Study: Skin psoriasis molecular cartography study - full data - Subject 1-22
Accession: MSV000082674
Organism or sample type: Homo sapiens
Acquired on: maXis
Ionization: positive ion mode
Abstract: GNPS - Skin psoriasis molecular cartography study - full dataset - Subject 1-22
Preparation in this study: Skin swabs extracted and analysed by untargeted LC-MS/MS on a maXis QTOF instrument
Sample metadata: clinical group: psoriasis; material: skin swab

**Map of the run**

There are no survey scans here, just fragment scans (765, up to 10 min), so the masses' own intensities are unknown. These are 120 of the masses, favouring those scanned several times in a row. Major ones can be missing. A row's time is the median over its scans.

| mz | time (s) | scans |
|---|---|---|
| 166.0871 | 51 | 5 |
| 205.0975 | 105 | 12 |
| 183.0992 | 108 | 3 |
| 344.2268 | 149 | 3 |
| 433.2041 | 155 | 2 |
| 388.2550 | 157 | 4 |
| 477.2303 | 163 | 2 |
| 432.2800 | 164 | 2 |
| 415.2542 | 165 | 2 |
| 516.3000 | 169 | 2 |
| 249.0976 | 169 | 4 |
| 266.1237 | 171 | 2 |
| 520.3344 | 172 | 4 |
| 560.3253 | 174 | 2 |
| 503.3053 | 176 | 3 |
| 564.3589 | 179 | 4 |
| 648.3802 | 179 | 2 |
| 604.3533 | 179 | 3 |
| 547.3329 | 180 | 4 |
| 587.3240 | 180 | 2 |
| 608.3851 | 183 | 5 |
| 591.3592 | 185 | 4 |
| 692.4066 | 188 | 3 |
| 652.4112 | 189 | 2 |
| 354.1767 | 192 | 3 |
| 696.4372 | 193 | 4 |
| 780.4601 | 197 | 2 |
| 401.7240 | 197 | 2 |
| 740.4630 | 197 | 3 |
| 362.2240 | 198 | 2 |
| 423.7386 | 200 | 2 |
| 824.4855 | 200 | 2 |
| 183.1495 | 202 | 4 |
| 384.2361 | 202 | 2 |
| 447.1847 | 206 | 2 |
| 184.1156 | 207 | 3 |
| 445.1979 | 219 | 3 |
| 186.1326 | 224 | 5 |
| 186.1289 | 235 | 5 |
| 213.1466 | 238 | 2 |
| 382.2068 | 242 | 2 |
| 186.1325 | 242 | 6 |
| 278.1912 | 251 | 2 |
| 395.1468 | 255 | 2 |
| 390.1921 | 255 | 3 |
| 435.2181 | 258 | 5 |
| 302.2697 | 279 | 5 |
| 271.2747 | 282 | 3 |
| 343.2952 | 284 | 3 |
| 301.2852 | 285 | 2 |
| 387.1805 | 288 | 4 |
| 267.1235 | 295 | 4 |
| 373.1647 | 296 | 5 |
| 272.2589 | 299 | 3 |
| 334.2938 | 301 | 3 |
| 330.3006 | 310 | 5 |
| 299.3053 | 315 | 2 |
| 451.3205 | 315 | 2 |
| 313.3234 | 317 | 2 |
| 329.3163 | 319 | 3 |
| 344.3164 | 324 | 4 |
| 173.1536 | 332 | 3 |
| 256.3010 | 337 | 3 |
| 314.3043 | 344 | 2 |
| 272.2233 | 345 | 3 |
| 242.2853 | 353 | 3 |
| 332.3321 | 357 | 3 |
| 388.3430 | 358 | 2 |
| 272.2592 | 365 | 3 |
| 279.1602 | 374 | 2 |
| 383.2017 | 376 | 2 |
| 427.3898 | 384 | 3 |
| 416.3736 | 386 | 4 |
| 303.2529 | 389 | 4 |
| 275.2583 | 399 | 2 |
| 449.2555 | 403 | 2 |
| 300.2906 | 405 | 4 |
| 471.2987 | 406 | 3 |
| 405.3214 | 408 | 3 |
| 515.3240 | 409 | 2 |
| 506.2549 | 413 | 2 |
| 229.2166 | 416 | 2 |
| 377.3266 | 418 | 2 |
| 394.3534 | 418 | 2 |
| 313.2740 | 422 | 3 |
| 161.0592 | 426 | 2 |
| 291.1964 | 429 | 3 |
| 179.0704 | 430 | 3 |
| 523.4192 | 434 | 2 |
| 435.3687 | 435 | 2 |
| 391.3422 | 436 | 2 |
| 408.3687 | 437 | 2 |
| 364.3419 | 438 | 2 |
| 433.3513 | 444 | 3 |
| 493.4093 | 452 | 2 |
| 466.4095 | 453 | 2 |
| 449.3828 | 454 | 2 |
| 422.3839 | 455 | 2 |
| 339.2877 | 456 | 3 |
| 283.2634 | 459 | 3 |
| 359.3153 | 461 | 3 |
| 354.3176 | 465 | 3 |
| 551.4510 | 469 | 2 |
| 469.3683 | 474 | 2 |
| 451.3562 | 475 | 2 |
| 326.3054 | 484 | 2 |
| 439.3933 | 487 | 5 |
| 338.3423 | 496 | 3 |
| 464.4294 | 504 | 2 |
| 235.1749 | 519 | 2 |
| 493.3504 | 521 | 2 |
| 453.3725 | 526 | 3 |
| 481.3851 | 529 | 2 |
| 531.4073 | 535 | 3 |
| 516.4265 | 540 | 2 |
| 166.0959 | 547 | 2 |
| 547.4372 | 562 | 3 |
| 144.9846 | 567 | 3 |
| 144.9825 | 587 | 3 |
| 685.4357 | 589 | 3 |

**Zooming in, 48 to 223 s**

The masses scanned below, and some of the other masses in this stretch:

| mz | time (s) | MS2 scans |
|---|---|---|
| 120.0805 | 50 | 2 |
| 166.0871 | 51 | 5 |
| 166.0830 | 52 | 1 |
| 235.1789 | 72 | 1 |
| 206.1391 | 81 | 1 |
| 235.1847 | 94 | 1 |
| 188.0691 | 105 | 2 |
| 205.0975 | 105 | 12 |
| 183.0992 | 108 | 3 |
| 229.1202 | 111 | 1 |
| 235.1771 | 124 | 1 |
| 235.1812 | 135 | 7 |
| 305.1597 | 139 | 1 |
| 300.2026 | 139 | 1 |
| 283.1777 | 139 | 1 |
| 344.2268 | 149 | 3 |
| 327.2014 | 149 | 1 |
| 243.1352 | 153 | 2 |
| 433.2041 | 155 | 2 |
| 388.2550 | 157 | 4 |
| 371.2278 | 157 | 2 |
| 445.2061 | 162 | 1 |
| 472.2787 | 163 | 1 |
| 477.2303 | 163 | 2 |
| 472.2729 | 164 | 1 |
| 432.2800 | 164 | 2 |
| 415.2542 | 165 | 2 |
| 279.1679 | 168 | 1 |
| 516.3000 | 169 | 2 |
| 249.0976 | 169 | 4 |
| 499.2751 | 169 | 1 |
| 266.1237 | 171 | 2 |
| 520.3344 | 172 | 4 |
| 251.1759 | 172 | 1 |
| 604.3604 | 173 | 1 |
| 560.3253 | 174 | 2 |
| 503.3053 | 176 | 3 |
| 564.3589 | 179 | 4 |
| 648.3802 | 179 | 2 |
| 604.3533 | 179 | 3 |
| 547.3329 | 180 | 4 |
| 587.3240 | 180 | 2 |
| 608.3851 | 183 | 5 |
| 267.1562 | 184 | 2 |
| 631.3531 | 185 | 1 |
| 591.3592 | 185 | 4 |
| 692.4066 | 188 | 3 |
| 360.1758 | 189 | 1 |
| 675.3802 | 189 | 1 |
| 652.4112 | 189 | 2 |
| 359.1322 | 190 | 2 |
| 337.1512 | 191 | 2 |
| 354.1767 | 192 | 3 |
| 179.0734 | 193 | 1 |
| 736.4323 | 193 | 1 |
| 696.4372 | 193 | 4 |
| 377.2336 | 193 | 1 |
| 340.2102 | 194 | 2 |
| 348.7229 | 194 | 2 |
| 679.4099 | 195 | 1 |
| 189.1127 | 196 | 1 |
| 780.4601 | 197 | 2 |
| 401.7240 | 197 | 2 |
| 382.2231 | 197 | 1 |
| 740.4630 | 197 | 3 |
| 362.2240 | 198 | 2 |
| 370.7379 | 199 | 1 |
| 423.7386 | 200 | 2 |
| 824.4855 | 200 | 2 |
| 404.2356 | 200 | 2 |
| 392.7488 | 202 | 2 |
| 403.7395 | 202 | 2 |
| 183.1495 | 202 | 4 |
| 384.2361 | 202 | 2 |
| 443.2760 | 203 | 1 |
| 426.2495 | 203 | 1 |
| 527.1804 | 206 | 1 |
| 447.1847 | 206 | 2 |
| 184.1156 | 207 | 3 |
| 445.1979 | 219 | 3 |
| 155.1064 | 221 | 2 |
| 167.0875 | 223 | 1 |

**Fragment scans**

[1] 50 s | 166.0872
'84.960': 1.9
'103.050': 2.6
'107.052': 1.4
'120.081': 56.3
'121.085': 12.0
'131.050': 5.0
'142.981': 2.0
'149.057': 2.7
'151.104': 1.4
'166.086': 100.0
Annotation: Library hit: Phenylalanine; C9H11NO2; [M+H]+; NC(Cc1ccccc1)C(=O)O.
Assigned peaks: 120.081 C8H10N+ | 166.086 C9H12NO2+ (precursor)

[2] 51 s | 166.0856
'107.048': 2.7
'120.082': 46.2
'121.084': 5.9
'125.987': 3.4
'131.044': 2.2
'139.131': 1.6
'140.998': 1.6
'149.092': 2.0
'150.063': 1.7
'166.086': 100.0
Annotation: Likely formula C9H11NO2 ([M+H]+, ion C9H12NO2+). This scan alone may not settle the call. Estimated probability 0.79.
Assigned peaks: 107.048 C7H7O+ | 120.082 C8H10N+ | 166.086 C9H12NO2+ (precursor)
Ranked candidates for C9H11NO2 [M+H]+: 0.29 Phenylalanine, NC(Cc1ccccc1)C(=O)O | 0.71 other

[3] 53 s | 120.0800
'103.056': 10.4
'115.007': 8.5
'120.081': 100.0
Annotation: Tentative composition C8H10N+. This scan alone may not settle the call.

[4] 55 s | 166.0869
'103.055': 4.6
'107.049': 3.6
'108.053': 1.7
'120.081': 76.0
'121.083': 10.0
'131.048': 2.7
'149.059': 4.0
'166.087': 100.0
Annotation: C9H11NO2, seen as [M+H]+. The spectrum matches Phenylalanine, NC(Cc1ccccc1)C(=O)O (MSI level 2).
Assigned peaks: 103.055 C8H7+ | 107.049 C7H7O+ | 120.081 C8H10N+ | 131.048 C9H7O+ | 149.059 C9H9O2+ | 166.087 C9H12NO2+ (precursor)

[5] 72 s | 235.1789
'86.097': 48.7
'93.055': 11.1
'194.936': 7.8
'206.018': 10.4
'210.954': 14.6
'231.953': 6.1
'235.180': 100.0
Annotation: Tentative composition C14H23N2O+.

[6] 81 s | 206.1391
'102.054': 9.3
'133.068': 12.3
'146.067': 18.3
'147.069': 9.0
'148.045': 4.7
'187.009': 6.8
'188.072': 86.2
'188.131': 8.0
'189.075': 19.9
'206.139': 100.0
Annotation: Ion formula C9H20NO4+; adduct and structure open.

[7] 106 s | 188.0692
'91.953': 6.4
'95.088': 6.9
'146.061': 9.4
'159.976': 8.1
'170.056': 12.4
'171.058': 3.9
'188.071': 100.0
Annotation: Ion formula C11H10NO2+; adduct and structure open. This scan alone may not settle the call.

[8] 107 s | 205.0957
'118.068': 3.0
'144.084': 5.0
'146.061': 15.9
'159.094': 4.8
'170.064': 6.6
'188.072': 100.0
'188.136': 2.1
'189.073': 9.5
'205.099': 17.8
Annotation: Putatively Tryptophan (C11H12N2O2, [M+H]+): NC(Cc1c[nH]c2ccccc12)C(=O)O Ambiguous: O=C(O)CNCc1c[nH]c2ccccc12 fits too.
Assigned peaks: 146.061 C9H8NO+ | 188.072 C11H10NO2+ | 205.099 C11H13N2O2+ (precursor)

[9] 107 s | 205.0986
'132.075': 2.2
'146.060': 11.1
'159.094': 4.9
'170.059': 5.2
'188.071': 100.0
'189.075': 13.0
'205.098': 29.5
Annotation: Putatively Tryptophan (C11H12N2O2, [M+H]+): c12ccccc1c(CC(N)C(=O)O)c[nH]2 Alternative with the same formula: O=C(O)CNCc1c[nH]c2ccccc12.
Assigned peaks: 146.060 C9H8NO+ | 170.059 C11H8NO+ | 188.071 C11H10NO2+ | 205.098 C11H13N2O2+ (precursor)

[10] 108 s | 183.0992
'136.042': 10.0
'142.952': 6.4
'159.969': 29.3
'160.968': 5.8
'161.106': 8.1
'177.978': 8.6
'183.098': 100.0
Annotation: Tentative composition C8H16NaO3+. This scan alone may not settle the call.

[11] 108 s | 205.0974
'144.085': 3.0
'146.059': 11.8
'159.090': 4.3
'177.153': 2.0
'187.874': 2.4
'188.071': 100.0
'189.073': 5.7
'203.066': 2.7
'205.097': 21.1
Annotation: [M+H]+ of Tryptophan (C11H12N2O2); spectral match. NC(Cc1c[nH]c2ccccc12)C(=O)O The isomer O=C(O)CNCc1c[nH]c2ccccc12 fits about as well.
Assigned peaks: 146.059 C9H8NO+ | 159.090 C10H11N2+ | 188.071 C11H10NO2+ | 205.097 C11H13N2O2+ (precursor)

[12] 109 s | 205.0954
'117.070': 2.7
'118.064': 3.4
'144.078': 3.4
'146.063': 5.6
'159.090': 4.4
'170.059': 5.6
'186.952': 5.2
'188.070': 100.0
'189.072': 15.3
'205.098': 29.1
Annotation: [M+H]+ of C11H12N2O2; best candidate, uncertain: Tryptophan, NC(Cc1c[nH]c2ccccc12)C(=O)O. This scan alone may not settle the call. Estimated probability 0.51.
Assigned peaks: 159.090 C10H11N2+ | 170.059 C11H8NO+ | 188.070 C11H10NO2+ | 205.098 C11H13N2O2+ (precursor)
Ranked candidates for C11H12N2O2 [M+H]+: 0.51 Tryptophan, NC(Cc1c[nH]c2ccccc12)C(=O)O | 0.49 other

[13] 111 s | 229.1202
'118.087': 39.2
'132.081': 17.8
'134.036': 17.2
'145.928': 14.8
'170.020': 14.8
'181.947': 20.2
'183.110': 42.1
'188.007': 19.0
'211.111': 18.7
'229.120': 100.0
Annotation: Tentative composition C15H17O2+. This scan alone may not settle the call.

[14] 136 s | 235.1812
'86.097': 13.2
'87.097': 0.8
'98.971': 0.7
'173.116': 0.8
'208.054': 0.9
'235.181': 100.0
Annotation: Likely formula C14H22N2O ([M+H]+, ion C14H23N2O+). Estimated probability 0.92.
Assigned peaks: 86.097 C5H12N+ | 235.181 C14H23N2O+ (precursor)

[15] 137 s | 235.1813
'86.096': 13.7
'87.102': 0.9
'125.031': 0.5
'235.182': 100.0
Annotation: Tentative composition C14H23N2O+. Estimated probability 0.62.
Assigned peaks: 86.096 C5H12N+ | 235.182 C14H23N2O+ (precursor)

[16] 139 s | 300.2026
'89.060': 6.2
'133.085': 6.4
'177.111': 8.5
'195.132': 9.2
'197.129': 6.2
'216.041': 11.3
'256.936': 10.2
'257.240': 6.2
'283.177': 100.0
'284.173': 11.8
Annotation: Precursor loses NH3 to 283.177. By mass alone: 89.060 C4H9O2+. No formula scored well. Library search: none.

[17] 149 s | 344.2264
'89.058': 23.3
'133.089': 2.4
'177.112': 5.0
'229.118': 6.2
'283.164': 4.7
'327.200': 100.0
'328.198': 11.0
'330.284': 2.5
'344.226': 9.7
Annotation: Best structure, with high confidence: heptaethylene glycol, OCCOCCOCCOCCOCCOCCOCCO (C14H30O8, [M+NH4]+). Estimated probability 0.94.
Assigned peaks: 177.112 C8H17O4+ (*CCOCCOCCOCCO) | 327.200 C14H31O8+ | 328.198 C13H30NO8+ | 344.226 C14H34NO8+ (precursor)
Ranked candidates for C14H30O8 [M+NH4]+: 0.94 heptaethylene glycol, OCCOCCOCCOCCOCCOCCOCCO | 0.06 other

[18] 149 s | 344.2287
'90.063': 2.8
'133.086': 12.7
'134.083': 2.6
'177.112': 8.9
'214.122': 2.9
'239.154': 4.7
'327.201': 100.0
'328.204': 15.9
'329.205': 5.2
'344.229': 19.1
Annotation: [M+NH4]+ of C14H30O8, probably heptaethylene glycol, OCCOCCOCCOCCOCCOCCOCCO. This scan alone may not settle the call. Estimated probability 0.88.
Assigned peaks: 133.086 C6H13O3+ (*CCOCCOCCO) | 177.112 C8H17O4+ (*CCOCCOCCOCCO) | 327.201 C14H31O8+ | 344.229 C14H34NO8+ (precursor)
Ranked candidates for C14H30O8 [M+NH4]+: 0.88 heptaethylene glycol, OCCOCCOCCOCCOCCOCCOCCO | 0.12 other

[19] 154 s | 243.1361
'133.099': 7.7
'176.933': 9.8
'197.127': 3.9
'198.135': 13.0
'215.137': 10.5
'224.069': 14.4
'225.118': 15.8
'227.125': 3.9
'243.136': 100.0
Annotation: Tentative composition C14H20NaO2+. This scan alone may not settle the call.

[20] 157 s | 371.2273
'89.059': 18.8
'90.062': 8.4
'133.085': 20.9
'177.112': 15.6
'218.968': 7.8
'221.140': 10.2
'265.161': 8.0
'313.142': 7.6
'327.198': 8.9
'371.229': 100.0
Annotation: Ion formula C16H35O9+; adduct and structure open. Estimated probability 0.99.
Assigned peaks: 89.059 C4H9O2+ | 133.085 C6H13O3+ | 177.112 C8H17O4+ | 221.140 C10H21O5+ | 371.229 C16H35O9+ (precursor)

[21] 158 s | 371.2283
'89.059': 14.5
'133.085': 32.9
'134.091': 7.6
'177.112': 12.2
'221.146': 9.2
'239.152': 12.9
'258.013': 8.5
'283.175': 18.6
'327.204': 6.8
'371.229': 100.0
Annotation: Ion formula C16H35O9+; adduct and structure open.

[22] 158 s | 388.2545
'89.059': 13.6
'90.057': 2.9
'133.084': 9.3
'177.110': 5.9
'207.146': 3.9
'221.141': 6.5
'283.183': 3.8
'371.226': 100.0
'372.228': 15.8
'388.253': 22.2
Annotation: [M+NH4]+ of C16H34O9, probably Octaethylene glycol, OCCOCCOCCOCCOCCOCCOCCOCCO. This scan alone may not settle the call. Estimated probability 0.85.
Assigned peaks: 89.059 C4H9O2+ (*CCOCCO) | 371.226 C16H35O9+ | 388.253 C16H38NO9+ (precursor)
Ranked candidates for C16H34O9 [M+NH4]+: 0.85 Octaethylene glycol, OCCOCCOCCOCCOCCOCCOCCOCCO | 0.15 other

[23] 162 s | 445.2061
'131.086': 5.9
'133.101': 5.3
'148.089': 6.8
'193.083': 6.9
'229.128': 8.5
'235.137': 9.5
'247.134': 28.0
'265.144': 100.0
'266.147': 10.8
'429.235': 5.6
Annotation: Likely formula C21H32O10 ([M+H]+, ion C21H33O10+). This scan alone may not settle the call. Estimated probability 0.85.
Assigned peaks: 131.086 C10H11+ | 133.101 C10H13+ | 247.134 C15H19O3+ | 265.144 C15H21O4+
Ranked candidates for C21H32O10 [M+H]+: 0.29 dihydrophaseic acid 4-O-glucoside, CC(C=CC1(O)C2(C)COC1(C)CC(OC1OC(CO)C(O)C(O)C1O)C2)=CC(=O)O | 0.71 other

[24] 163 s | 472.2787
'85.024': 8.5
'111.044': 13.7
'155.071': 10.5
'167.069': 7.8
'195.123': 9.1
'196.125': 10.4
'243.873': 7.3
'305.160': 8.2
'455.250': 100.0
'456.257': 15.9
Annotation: Precursor loses NH3 to 455.250. By mass alone: 155.071 C8H11O3+. No formula scored well. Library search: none.

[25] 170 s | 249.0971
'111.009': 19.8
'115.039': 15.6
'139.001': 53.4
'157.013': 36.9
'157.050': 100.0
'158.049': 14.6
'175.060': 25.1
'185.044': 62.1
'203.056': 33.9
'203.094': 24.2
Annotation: Likely formula C10H16O7 ([M+H]+, ion C10H17O7+). Estimated probability 0.97.
Assigned peaks: 111.009 C5H3O3+ | 115.039 C5H7O3+ | 157.050 C7H9O4+ | 175.060 C7H11O5+ | 185.044 C8H9O5+ | 203.056 C8H11O6+

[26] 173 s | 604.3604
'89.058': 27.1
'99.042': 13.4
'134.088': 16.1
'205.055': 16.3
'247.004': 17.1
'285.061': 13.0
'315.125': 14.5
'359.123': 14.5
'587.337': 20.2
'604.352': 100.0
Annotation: Precursor loses NH3 to 587.337. By mass alone: 89.058 C4H9O2+. Often a marker: 89.058 (polyethylene glycol unit); isomers are possible. No formula scored well. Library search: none.

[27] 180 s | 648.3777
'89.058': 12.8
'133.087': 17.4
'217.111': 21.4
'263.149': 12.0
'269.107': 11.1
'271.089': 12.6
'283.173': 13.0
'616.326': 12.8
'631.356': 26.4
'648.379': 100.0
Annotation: Ion formula C28H58NO15+; adduct and structure open. This scan alone may not settle the call.

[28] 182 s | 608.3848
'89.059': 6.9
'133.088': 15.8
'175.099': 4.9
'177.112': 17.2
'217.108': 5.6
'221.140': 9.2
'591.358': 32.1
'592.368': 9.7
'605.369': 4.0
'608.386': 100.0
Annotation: Ion formula C26H58NO14+; adduct and structure open. Estimated probability 1.00.
Assigned peaks: 89.059 C4H9O2+ | 175.099 C11H13NO+• | 177.112 C8H17O4+ | 217.108 C10H17O5+ | 221.140 C13H19NO2+• | 591.358 C26H55O14+ | 608.386 C26H58NO14+ (precursor)

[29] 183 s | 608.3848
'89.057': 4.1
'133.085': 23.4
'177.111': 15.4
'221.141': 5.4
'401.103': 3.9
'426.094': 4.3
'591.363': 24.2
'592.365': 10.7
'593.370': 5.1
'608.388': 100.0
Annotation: Ion formula C26H58NO14+; adduct and structure open. Estimated probability 0.97.
Assigned peaks: 133.085 C6H13O3+ | 177.111 C8H17O4+ | 221.141 C13H19NO2+• | 591.363 C26H55O14+ | 608.388 C26H58NO14+ (precursor)

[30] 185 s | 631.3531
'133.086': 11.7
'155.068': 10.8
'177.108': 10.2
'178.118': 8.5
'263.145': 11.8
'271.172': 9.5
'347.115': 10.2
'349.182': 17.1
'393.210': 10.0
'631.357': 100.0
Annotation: By mass alone: 133.086 C6H13O3+. Often a marker: 133.086 (polyethylene glycol unit); isomers are possible. No formula scored well. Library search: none.

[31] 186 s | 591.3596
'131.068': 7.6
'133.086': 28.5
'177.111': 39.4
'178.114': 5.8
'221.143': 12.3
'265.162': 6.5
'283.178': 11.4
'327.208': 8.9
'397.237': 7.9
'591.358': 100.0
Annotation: [M+H]+ of C26H54O14, probably HO-PEG13-OH, OCCOCCOCCOCCOCCOCCOCCOCCOCCOCCOCCOCCOCCO. This scan alone may not settle the call. Estimated probability 0.87.
Assigned peaks: 133.086 C6H13O3+ (*CCOCCOCCO) | 177.111 C8H17O4+ (*CCOCCOCCOCCO) | 591.358 C26H55O14+ (precursor)
Ranked candidates for C26H54O14 [M+H]+: 0.87 HO-PEG13-OH, OCCOCCOCCOCCOCCOCCOCCOCCOCCOCCOCCOCCOCCO | 0.13 other

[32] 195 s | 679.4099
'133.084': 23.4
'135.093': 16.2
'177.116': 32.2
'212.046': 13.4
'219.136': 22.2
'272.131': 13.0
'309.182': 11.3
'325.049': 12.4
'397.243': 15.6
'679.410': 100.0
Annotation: Tentative composition C30H63O16+. This scan alone may not settle the call.

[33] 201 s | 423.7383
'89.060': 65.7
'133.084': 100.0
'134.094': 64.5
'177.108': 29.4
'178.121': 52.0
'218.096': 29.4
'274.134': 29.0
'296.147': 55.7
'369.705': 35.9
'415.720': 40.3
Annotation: Precursor loses 3 H2O to 369.705. By mass alone: 89.060 C4H9O2+. Often a marker: 89.060 (polyethylene glycol unit); isomers are possible. No formula scored well. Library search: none.

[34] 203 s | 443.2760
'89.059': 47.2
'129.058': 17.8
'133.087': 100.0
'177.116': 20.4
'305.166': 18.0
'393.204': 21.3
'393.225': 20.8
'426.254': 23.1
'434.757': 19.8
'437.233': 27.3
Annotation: By mass alone: 133.087 C6H13O3+, 89.059 C4H9O2+. Often a marker: 133.087 (polyethylene glycol unit), 89.059 (polyethylene glycol unit); isomers are possible. No formula scored well. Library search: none.

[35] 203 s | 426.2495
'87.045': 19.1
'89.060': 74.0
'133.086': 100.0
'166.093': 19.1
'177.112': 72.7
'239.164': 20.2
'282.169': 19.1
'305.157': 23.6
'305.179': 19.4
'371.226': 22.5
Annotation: By mass alone: 89.060 C4H9O2+, 87.045 C4H7O2+. Often a marker: 89.060 (polyethylene glycol unit); isomers are possible. No formula scored well. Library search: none.

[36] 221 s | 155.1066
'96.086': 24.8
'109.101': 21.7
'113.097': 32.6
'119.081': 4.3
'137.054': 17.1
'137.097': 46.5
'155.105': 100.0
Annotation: Likely formula C9H14O2 ([M+H]+, ion C9H15O2+). Estimated probability 0.97.
Assigned peaks: 109.101 C8H13+ | 113.097 C7H13O+ | 137.097 C9H13O+ | 155.105 C9H15O2+ (precursor)
Ranked candidates for C9H14O2 [M+H]+: 0.33 4-Oxo-2-nonenal, CCCCCC(=O)C=CC=O | 0.05 5-butyl-3-methylideneoxolan-2-one, C=C1CC(CCCC)OC1=O | 0.05 5,5-diethyl-3-methylideneoxolan-2-one, C=C1CC(CC)(CC)OC1=O | 0.04 5-tert-butyl-3-methylideneoxolan-2-one, C=C1CC(C(C)(C)C)OC1=O | 0.53 other

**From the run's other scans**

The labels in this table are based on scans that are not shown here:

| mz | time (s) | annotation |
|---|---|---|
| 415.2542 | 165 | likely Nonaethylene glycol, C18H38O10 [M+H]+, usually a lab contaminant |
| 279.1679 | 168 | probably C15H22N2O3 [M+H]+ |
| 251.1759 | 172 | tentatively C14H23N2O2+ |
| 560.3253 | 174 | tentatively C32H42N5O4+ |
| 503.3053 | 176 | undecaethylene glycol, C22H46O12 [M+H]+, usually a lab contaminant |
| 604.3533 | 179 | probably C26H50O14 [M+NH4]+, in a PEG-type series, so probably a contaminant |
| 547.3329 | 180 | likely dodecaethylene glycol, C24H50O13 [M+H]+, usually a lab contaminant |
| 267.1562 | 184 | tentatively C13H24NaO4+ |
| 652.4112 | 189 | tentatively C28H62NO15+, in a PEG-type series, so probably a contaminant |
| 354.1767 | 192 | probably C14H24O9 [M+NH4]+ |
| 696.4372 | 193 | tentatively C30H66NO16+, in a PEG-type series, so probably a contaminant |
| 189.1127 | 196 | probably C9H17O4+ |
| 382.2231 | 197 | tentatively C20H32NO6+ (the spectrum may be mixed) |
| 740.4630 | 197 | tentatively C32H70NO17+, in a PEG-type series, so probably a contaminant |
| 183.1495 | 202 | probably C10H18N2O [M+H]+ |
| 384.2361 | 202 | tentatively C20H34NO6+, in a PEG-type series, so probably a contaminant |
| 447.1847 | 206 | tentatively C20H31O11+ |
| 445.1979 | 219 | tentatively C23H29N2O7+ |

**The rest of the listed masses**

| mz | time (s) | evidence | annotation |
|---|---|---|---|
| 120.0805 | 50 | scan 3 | tentatively C8H10N+ |
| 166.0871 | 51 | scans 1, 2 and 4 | putatively Phenylalanine, C9H11NO2 [M+H]+ |
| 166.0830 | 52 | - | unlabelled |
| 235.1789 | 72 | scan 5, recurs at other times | tentatively C14H23N2O+ (perhaps background, or a peak's tail) |
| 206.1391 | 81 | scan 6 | probably C9H20NO4+ |
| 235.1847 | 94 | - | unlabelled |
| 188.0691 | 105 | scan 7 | probably C11H10NO2+ |
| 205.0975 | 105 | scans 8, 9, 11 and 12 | putatively Tryptophan or an isomer, C11H12N2O2 [M+H]+ |
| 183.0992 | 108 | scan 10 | tentatively C8H16NaO3+ |
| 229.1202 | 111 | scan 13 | tentatively C15H17O2+ |
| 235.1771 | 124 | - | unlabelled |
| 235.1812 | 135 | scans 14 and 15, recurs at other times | probably C14H22N2O [M+H]+ (perhaps background, or a peak's tail) |
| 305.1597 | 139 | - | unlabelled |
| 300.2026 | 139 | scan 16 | unlabelled |
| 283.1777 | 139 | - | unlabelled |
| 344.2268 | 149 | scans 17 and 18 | heptaethylene glycol, C14H30O8 [M+NH4]+, usually a lab contaminant |
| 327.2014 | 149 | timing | probably [M+H]+ of the molecule that gives 344.2268 (heptaethylene glycol), usually a lab contaminant |
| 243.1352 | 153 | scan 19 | tentatively C14H20NaO2+ |
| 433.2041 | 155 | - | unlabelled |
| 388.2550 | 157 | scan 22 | likely Octaethylene glycol, C16H34O9 [M+NH4]+, usually a lab contaminant |
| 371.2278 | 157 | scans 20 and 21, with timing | probably [M+H]+ of the molecule that gives 388.2550 (likely Octaethylene glycol), usually a lab contaminant |
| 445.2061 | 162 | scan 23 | probably C21H32O10 [M+H]+ |
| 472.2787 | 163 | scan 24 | unlabelled |
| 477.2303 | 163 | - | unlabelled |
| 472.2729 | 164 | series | likely an ethoxylated polymer, in a series with steps of C2H4O |
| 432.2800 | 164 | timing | probably [M+NH4]+ of the molecule that gives 415.2542 (likely Nonaethylene glycol), usually a lab contaminant |
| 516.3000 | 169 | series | likely an ethoxylated polymer, in a series with steps of C2H4O |
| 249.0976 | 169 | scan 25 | probably C10H16O7 [M+H]+ |
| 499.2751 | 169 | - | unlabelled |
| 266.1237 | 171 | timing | probably [M+NH4]+ of the molecule that gives 249.0976 (C10H16O7) |
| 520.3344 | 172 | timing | probably [M+NH4]+ of the molecule that gives 503.3053 (undecaethylene glycol), usually a lab contaminant |
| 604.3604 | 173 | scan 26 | unlabelled |
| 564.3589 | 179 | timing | probably [M+NH4]+ of the molecule that gives 547.3329 (likely dodecaethylene glycol), usually a lab contaminant |
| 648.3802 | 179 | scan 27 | probably C28H58NO15+, in a PEG-type series, so probably a contaminant |
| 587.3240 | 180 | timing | probably [M+H]+ of the molecule that gives 604.3533 (C26H50O14), in a PEG-type series, so probably a contaminant |
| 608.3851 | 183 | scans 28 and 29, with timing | probably [M+NH4]+ of the molecule that gives 591.3592 (likely HO-PEG13-OH), usually a lab contaminant |
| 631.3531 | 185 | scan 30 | unlabelled |
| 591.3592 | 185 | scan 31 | likely HO-PEG13-OH, C26H54O14 [M+H]+, usually a lab contaminant |
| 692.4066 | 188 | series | likely an ethoxylated polymer, in a series with steps of C2H4O |
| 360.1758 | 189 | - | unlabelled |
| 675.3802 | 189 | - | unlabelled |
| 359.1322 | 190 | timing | probably [M+Na]+ of the molecule that gives 354.1767 (C14H24O9) |
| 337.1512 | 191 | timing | probably [M+H]+ of the molecule that gives 354.1767 (C14H24O9) |
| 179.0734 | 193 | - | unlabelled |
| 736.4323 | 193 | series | likely an ethoxylated polymer, in a series with steps of C2H4O |
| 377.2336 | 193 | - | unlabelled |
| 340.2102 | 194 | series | likely an ethoxylated polymer, in a series with steps of C2H4O |
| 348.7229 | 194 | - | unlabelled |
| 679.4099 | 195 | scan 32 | tentatively C30H63O16+, in a PEG-type series, so probably a contaminant |
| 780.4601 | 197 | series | likely an ethoxylated polymer, in a series with steps of C2H4O |
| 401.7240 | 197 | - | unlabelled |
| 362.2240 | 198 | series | likely an ethoxylated polymer, in a series with steps of C2H4O |
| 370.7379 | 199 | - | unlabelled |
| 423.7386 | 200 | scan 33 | unlabelled |
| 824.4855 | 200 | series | likely an ethoxylated polymer, in a series with steps of C2H4O |
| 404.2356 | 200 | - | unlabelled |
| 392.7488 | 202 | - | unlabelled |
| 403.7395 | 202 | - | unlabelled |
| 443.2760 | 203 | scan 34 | unlabelled |
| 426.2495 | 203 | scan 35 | unlabelled |
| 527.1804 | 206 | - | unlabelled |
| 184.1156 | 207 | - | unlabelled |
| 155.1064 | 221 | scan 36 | probably C9H14O2 [M+H]+ |
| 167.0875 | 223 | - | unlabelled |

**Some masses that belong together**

- At 149 s, 2 masses probably come from one molecule, heptaethylene glycol (C14H30O8), usually a lab contaminant: 344.2268 [M+NH4]+ and 327.2014 [M+H]+.
- At 157 s, 2 masses probably come from one molecule, likely Octaethylene glycol (C16H34O9), usually a lab contaminant: 388.2550 [M+NH4]+ and 371.2278 [M+H]+.
- At 165 s, 2 masses probably come from one molecule, likely Nonaethylene glycol (C18H38O10), usually a lab contaminant: 415.2542 [M+H]+ and 432.2800 [M+NH4]+.
- At 169 s, 2 masses probably come from one molecule, C10H16O7: 249.0976 [M+H]+ and 266.1237 [M+NH4]+.
- At 176 s, 2 masses probably come from one molecule, undecaethylene glycol (C22H46O12), usually a lab contaminant: 503.3053 [M+H]+ and 520.3344 [M+NH4]+.
- At 179 s, 2 masses probably come from one molecule, C26H50O14, in a PEG-type series, so probably a contaminant: 604.3533 [M+NH4]+ and 587.3240 [M+H]+.
- At 180 s, 2 masses probably come from one molecule, likely dodecaethylene glycol (C24H50O13), usually a lab contaminant: 547.3329 [M+H]+ and 564.3589 [M+NH4]+.
- At 185 s, 2 masses probably come from one molecule, likely HO-PEG13-OH (C26H54O14), usually a lab contaminant: 591.3592 [M+H]+ and 608.3851 [M+NH4]+.
- At 192 s, 3 masses probably come from one molecule, C14H24O9: 354.1767 [M+NH4]+, 337.1512 [M+H]+ and 359.1322 [M+Na]+.